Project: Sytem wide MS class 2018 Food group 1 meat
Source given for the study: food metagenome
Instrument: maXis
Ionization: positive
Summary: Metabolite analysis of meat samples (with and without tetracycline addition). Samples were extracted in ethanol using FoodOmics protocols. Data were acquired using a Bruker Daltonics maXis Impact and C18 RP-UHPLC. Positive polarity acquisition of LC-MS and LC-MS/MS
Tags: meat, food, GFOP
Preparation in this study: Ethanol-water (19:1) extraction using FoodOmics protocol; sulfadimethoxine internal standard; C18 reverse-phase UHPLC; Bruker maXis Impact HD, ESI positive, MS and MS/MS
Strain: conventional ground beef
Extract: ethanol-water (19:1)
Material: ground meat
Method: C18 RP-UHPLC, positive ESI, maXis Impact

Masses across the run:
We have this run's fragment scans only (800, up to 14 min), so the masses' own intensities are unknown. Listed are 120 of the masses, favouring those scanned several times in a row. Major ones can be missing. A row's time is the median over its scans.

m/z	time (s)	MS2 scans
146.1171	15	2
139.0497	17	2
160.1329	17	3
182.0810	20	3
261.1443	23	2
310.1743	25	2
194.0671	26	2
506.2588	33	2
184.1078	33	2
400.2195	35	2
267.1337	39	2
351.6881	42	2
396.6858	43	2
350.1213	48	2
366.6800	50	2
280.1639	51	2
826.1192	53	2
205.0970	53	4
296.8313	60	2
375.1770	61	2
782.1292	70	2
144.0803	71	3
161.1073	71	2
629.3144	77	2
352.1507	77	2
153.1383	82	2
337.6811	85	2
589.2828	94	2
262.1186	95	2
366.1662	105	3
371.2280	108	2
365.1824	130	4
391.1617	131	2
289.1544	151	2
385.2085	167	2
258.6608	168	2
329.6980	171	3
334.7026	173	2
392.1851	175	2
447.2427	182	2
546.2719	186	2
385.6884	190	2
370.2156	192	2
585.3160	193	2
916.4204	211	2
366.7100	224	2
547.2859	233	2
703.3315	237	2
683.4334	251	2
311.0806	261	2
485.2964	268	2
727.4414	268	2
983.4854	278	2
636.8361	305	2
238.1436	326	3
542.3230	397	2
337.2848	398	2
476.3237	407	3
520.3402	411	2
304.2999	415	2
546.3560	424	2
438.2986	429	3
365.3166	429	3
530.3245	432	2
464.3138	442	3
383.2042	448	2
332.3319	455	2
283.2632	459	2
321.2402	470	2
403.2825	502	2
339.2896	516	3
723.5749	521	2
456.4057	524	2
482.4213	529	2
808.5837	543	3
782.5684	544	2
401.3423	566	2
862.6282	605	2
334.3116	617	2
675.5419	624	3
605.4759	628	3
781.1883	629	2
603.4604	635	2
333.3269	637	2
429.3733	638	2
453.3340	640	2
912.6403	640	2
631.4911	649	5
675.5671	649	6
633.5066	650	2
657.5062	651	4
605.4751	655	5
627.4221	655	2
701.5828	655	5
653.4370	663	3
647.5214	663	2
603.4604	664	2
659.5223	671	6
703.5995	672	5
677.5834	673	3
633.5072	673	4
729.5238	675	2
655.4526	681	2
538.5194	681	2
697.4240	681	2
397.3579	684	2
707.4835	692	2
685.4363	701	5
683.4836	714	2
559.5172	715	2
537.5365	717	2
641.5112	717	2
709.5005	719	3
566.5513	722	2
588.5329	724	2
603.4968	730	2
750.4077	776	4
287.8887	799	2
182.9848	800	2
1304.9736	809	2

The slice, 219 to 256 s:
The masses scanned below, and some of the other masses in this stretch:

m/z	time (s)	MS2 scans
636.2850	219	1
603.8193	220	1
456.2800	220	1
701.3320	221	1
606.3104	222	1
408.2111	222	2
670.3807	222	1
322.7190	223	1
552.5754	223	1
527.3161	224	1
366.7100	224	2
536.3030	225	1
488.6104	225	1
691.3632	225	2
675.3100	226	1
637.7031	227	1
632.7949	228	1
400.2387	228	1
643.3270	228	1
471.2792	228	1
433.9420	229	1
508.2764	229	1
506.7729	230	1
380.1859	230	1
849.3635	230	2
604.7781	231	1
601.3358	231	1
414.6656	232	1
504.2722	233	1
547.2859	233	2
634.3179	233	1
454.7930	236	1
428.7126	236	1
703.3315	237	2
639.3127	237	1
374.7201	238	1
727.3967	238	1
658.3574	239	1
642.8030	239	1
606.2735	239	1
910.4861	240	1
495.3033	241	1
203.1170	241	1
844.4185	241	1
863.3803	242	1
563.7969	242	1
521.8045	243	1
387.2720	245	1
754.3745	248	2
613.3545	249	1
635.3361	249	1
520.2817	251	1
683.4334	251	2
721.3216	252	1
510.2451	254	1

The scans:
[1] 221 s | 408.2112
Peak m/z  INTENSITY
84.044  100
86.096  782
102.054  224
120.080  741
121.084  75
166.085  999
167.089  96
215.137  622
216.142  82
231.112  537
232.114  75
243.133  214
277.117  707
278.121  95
Likely formula C20H29N3O6 ([M+H]+, ion C20H30N3O6+). (p = 1.00).
Peaks: 277.117 C14H17N2O4+; 243.133 C11H19N2O4+; 231.112 C13H15N2O2+; 166.085 C9H12NO2+; 120.080 C8H10N+; 102.054 C4H8NO2+; 86.096 C5H12N+; 84.044 C4H6NO+
Candidates for C20H29N3O6 [M+H]+, with the chance of each: Ile-Glu-Phe, CCC(C)C(N)C(=O)NC(CCC(=O)O)C(=O)NC(Cc1ccccc1)C(=O)O, p=0.17; Leu-Glu-Phe, CC(C)CC(N)C(=O)NC(CCC(=O)O)C(=O)NC(Cc1ccccc1)C(=O)O, p=0.13; something else, p=0.70

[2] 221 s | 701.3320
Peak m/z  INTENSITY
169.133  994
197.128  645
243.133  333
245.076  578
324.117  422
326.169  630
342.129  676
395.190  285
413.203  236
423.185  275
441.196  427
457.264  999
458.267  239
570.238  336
Ranked ion formulas (unconfirmed): C40H44F3N4O4+ 0.53. Top candidate: [M+H]+ of C40H43F3N4O4. Assuming C40H44F3N4O4+: peaks explained: 326.169 C13H23F3N3O3+, 243.133 C11H19N2O4+, 197.128 C10H17N2O2+, 169.133 C9H17N2O+. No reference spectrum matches.

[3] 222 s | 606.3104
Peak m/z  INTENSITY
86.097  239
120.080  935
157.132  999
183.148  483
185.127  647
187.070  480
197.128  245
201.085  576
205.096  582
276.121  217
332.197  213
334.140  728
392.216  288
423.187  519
Fragments with one fitting formula: 86.097 C5H12N+. Commonly read as 86.097 (leucine or isoleucine immonium), though other structures fit. No formula scored well. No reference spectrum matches.

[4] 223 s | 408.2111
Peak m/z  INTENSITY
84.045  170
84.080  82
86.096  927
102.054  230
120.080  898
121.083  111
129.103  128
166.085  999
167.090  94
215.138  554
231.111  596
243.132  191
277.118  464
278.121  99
Tentatively Ile-Glu-Phe, CCC(C)C(N)C(=O)NC(CCC(=O)O)C(=O)NC(Cc1ccccc1)C(=O)O or a related isomer (C20H29N3O6, [M+H]+). (p = 0.52).
Peaks: 277.118 C14H17N2O4+; 243.132 C11H19N2O4+; 231.111 C13H15N2O2+; 215.138 C10H19N2O3+; 166.085 C9H12NO2+; 129.103 C6H13N2O+; 120.080 C8H10N+; 102.054 C4H8NO2+; 86.096 C5H12N+; 84.080 C5H10N+; 84.045 C4H6NO+
Candidates for C20H29N3O6 [M+H]+, with the chance of each: Ile-Glu-Phe, CCC(C)C(N)C(=O)NC(CCC(=O)O)C(=O)NC(Cc1ccccc1)C(=O)O, p=0.34; Leu-Glu-Phe, CC(C)CC(N)C(=O)NC(CCC(=O)O)C(=O)NC(Cc1ccccc1)C(=O)O, p=0.09; Glu-Ile-Phe, CCC(C)C(NC(=O)C(N)CCC(=O)O)C(=O)NC(Cc1ccccc1)C(=O)O, p=0.04; something else, p=0.53

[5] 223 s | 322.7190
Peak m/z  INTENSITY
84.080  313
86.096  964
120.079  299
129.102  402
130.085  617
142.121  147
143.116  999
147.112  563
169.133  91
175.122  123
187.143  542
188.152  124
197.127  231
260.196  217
Fragments with one fitting formula: 86.096 C5H12N+. Commonly read as 86.096 (leucine or isoleucine immonium), though other structures fit. No formula scored well. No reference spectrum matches.

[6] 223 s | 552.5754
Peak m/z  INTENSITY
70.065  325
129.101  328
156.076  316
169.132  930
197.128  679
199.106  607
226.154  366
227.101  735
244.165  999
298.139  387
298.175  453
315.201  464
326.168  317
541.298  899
Fragments with one fitting formula: 156.076 C6H10N3O2+, 70.065 C4H8N+. Commonly read as 70.065 (proline immonium), though other structures fit. No formula scored well. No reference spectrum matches.

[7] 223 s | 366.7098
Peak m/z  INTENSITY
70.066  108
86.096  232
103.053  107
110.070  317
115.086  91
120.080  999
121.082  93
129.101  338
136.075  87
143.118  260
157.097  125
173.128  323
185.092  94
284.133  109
Fragments with one fitting formula: 143.118 C7H15N2O+, 136.075 C8H10NO+, 120.080 C8H10N+, 115.086 C5H11N2O+, 110.070 C5H8N3+, 103.053 C8H7+, 86.096 C5H12N+. Commonly read as 120.080 (phenylalanine immonium), 110.070 (histidine immonium), 86.096 (leucine or isoleucine immonium), though other structures fit. No formula scored well. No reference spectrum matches.

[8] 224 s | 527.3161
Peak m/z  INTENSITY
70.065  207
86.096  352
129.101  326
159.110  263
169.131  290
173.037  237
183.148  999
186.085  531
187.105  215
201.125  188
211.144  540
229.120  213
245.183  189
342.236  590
Fragments with one fitting formula: 86.096 C5H12N+, 70.065 C4H8N+. Commonly read as 86.096 (leucine or isoleucine immonium), 70.065 (proline immonium), though other structures fit. No formula scored well. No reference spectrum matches.

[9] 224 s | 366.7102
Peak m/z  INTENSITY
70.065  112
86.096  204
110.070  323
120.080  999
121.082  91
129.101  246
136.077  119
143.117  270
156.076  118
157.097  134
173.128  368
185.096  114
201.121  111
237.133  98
Fragments with one fitting formula: 157.097 C7H13N2O2+, 156.076 C6H10N3O2+, 120.080 C8H10N+, 86.096 C5H12N+, 70.065 C4H8N+. Commonly read as 120.080 (phenylalanine immonium), 86.096 (leucine or isoleucine immonium), though other structures fit. No formula scored well. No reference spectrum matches.

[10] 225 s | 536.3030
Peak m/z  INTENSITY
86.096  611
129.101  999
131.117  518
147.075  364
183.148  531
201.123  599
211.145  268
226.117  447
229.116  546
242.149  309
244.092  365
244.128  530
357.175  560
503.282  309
Fragments with one fitting formula: 86.096 C5H12N+. Commonly read as 86.096 (leucine or isoleucine immonium), though other structures fit. No formula scored well. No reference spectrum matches.

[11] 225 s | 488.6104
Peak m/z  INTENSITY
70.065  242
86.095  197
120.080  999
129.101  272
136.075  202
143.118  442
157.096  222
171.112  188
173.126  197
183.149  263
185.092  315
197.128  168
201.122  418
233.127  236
Fragments with one fitting formula: 143.118 C7H15N2O+, 120.080 C8H10N+, 86.095 C5H12N+, 70.065 C4H8N+. Commonly read as 120.080 (phenylalanine immonium), 86.095 (leucine or isoleucine immonium), 70.065 (proline immonium), though other structures fit. No formula scored well. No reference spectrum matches.

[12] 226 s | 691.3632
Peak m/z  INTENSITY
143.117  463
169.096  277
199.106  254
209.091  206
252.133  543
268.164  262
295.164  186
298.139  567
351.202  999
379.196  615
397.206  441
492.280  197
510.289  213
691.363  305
No formula scored well. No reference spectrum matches.

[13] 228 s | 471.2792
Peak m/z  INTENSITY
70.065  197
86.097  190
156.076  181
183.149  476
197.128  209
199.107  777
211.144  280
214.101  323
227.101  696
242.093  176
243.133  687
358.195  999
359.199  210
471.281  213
Likely formula C22H38N4O7 ([M+H]+, ion C22H39N4O7+). (p = 0.96).
Peaks: 471.281 C22H39N4O7+ (precursor); 358.195 C16H28N3O6+; 243.133 C11H19N2O4+; 211.144 C11H19N2O2+; 199.107 C9H15N2O3+; 197.128 C10H17N2O2+; 183.149 C10H19N2O+; 156.076 C6H10N3O2+; 86.097 C5H12N+; 70.065 C4H8N+

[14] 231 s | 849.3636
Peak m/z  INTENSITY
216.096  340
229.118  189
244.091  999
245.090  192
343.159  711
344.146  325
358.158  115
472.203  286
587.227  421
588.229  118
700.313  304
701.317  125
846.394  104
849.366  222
No formula scored well. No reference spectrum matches.

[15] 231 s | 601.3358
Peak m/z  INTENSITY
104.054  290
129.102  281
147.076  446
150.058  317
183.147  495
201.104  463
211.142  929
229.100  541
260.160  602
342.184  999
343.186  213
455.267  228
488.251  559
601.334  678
Likely formula C27H48N6O7S ([M+H]+, ion C27H49N6O7S+). (p = 0.86).
Peaks: 601.334 C27H49N6O7S+ (precursor); 488.251 C21H38N5O6S+; 455.267 C22H39N4O4S+; 342.184 C16H28N3O3S+; 260.160 C11H22N3O4+; 211.142 C9H17N5O+•; 201.104 C9H17N2OS+; 150.058 C5H12NO2S+; 147.076 C5H11N2O3+; 129.102 C6H13N2O+; 104.054 C4H10NS+

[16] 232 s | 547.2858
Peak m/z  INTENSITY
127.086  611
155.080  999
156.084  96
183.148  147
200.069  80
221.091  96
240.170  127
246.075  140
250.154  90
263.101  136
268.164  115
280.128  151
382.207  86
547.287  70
Likely formula C26H38N6O7 ([M+H]+, ion C26H39N6O7+). (p = 0.92). Class: Polypeptides.
Peaks: 547.287 C26H39N6O7+ (precursor); 382.207 C17H28N5O5+; 280.128 C13H18N3O4+; 268.164 C13H22N3O3+; 263.101 C13H15N2O4+; 250.154 C13H20N3O2+; 246.075 C13H12NO4+; 240.170 C12H22N3O2+; 221.091 C11H13N2O3+; 200.069 C12H10NO2+; 183.148 C10H19N2O+; 155.080 C7H11N2O2+; 127.086 C6H11N2O+
Candidates for C26H38N6O7 [M+H]+, with the chance of each: CC(C)CC(NC(=O)C1CCCN1C(=O)CN)C(=O)NC(CC(N)=O)C(=O)NC(Cc1ccccc1)C(=O)O (in silico), p=0.15; something else, p=0.85

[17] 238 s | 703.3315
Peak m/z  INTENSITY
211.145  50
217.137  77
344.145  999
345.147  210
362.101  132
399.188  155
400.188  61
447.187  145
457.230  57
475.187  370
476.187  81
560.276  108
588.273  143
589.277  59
Likely formula C30H50N6O11S ([M+H]+, ion C30H51N6O11S+). (p = 0.80).
Peaks: 476.187 C19H30N3O11+; 217.137 C10H21N2OS+; 211.145 C11H19N2O2+

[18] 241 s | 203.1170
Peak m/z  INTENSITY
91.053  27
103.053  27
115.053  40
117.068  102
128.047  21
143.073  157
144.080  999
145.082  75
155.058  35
[M+H]+ of N-Acetyltryptamine (C12H14N2O); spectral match. CC(=O)NCCc1c[nH]c2ccccc12.
Peaks: 144.080 C10H10N+ from *CCc1c[nH]c2ccccc12; 143.073 C10H9N+•; 103.053 C8H7+; 91.053 C7H7+

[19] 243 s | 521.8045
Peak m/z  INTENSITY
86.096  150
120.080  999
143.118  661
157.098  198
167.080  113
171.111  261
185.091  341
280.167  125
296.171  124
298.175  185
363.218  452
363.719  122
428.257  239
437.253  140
Fragments with one fitting formula: 143.118 C7H15N2O+, 86.096 C5H12N+. No formula scored well. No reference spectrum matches.

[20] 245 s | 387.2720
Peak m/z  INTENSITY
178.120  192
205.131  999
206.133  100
Composition C20H36N4NaO2+; not identified further. (p = 0.98).
Peaks: 205.131 C10H18N2NaO+; 178.120 C9H17NNaO+

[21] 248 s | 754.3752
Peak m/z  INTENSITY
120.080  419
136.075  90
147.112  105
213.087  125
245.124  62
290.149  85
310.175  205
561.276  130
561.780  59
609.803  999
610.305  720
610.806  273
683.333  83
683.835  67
Fragments with one fitting formula: 147.112 C6H15N2O2+, 120.080 C8H10N+. Commonly read as 120.080 (phenylalanine immonium), though other structures fit. No formula scored well. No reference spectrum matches.

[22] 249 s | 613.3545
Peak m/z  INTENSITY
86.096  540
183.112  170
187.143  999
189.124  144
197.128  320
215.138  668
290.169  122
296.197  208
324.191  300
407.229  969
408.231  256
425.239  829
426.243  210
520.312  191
Likely formula C28H48N6O9 ([M+H]+, ion C28H49N6O9+). (p = 0.74).
Peaks: 520.312 C26H42N5O6+; 425.239 C20H33N4O6+; 324.191 C16H26N3O4+; 296.197 C15H26N3O3+; 215.138 C10H19N2O3+; 197.128 C10H17N2O2+; 189.124 C8H17N2O3+; 187.143 C9H19N2O2+; 183.112 C9H15N2O2+; 86.096 C5H12N+

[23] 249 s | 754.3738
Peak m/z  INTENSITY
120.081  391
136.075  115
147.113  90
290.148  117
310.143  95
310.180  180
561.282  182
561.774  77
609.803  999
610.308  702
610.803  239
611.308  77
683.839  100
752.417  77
Fragments with one fitting formula: 120.081 C8H10N+. Commonly read as 120.081 (phenylalanine immonium), though other structures fit. No formula scored well. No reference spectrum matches.

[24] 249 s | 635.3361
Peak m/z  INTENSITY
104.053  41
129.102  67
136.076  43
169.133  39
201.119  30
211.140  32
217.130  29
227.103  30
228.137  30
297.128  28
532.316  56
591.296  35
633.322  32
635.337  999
Elutes with scan 22, and together they fit one molecule, C28H48N6O9, as [M+H]+ there and [M+Na]+ here. That would make the ion C28H48N6NaO9+.
Peaks: 635.337 C28H48N6NaO9+ (precursor); 591.296 C27H44N4NaO9+; 228.137 C15H18NO+; 217.130 C11H18N2NaO+; 169.133 C9H17N2O+; 129.102 C6H13N2O+

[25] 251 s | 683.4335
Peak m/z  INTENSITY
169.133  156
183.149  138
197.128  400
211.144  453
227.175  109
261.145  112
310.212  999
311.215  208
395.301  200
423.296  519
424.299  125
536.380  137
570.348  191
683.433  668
Likely formula C33H58N6O9 ([M+H]+, ion C33H59N6O9+). (p = 0.80). Class: Polypeptides.
Peaks: 683.433 C33H59N6O9+ (precursor); 570.348 C27H48N5O8+; 310.212 C16H28N3O3+; 227.175 C12H23N2O2+; 211.144 C11H19N2O2+; 197.128 C10H17N2O2+; 183.149 C10H19N2O+; 169.133 C9H17N2O+

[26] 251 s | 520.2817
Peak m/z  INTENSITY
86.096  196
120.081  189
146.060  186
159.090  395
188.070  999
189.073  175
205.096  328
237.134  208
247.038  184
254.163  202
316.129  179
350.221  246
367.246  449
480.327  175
Fragments with one fitting formula: 120.081 C8H10N+, 86.096 C5H12N+. Commonly read as 120.081 (phenylalanine immonium), 86.096 (leucine or isoleucine immonium), though other structures fit. No formula scored well. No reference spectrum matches.

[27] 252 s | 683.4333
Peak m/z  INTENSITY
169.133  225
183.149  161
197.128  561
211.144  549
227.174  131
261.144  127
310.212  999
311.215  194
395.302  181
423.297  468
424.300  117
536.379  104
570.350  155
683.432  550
Likely formula C33H58N6O9 ([M+H]+, ion C33H59N6O9+). (p = 0.80).
Peaks: 683.432 C33H59N6O9+ (precursor); 423.297 C22H39N4O4+; 310.212 C16H28N3O3+; 261.144 C11H21N2O5+; 211.144 C11H19N2O2+; 197.128 C10H17N2O2+; 183.149 C10H19N2O+; 169.133 C9H17N2O+

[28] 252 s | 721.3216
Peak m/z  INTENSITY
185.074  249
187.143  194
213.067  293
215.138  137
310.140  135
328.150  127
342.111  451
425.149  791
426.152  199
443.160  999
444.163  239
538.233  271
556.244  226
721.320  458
No formula scored well. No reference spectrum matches.

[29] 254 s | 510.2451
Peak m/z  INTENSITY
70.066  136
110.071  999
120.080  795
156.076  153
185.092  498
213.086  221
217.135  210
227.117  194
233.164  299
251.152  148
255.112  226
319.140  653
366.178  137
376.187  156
Fragments with one fitting formula: 156.076 C6H10N3O2+, 120.080 C8H10N+, 110.071 C5H8N3+, 70.066 C4H8N+. Commonly read as 120.080 (phenylalanine immonium), 110.071 (histidine immonium), though other structures fit. No formula scored well. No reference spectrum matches.

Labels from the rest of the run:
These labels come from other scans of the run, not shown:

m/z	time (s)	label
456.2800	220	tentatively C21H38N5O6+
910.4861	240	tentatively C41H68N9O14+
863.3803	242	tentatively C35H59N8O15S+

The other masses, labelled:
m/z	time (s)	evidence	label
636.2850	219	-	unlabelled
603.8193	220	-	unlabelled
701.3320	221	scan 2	unlabelled
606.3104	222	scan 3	unlabelled
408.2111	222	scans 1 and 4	tentatively Ile-Glu-Phe or an isomer, C20H29N3O6 [M+H]+
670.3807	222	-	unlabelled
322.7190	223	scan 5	unlabelled
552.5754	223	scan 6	unlabelled
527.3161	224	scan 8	unlabelled
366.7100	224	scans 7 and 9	unlabelled
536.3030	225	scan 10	unlabelled
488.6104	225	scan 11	unlabelled
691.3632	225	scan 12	unlabelled
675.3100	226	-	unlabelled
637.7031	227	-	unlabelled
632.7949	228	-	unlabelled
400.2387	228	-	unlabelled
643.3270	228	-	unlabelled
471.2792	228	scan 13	probably C22H38N4O7 [M+H]+
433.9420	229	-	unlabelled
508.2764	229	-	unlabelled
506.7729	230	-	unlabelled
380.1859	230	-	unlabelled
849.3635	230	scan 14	unlabelled
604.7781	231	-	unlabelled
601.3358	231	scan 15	probably C27H48N6O7S [M+H]+
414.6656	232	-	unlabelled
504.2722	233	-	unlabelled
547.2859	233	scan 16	probably C26H38N6O7 [M+H]+
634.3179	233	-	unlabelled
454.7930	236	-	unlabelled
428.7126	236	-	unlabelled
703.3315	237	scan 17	probably C30H50N6O11S [M+H]+
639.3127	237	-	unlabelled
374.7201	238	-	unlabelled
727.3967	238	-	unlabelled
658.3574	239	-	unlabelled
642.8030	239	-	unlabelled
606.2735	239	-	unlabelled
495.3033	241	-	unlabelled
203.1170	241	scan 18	putatively N-Acetyltryptamine, C12H14N2O [M+H]+
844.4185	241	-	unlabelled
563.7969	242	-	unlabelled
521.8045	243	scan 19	unlabelled
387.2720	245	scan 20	C20H36N4NaO2+
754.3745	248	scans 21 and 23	unlabelled
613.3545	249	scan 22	probably C28H48N6O9 [M+H]+
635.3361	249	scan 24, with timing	probably [M+Na]+ of the molecule that gives 613.3545 (C28H48N6O9)
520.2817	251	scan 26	unlabelled
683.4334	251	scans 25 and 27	probably C33H58N6O9 [M+H]+
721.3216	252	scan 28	unlabelled
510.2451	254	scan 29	unlabelled

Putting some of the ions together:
- At 249 s, 2 masses probably come from one molecule, C28H48N6O9: 613.3545 [M+H]+ and 635.3361 [M+Na]+.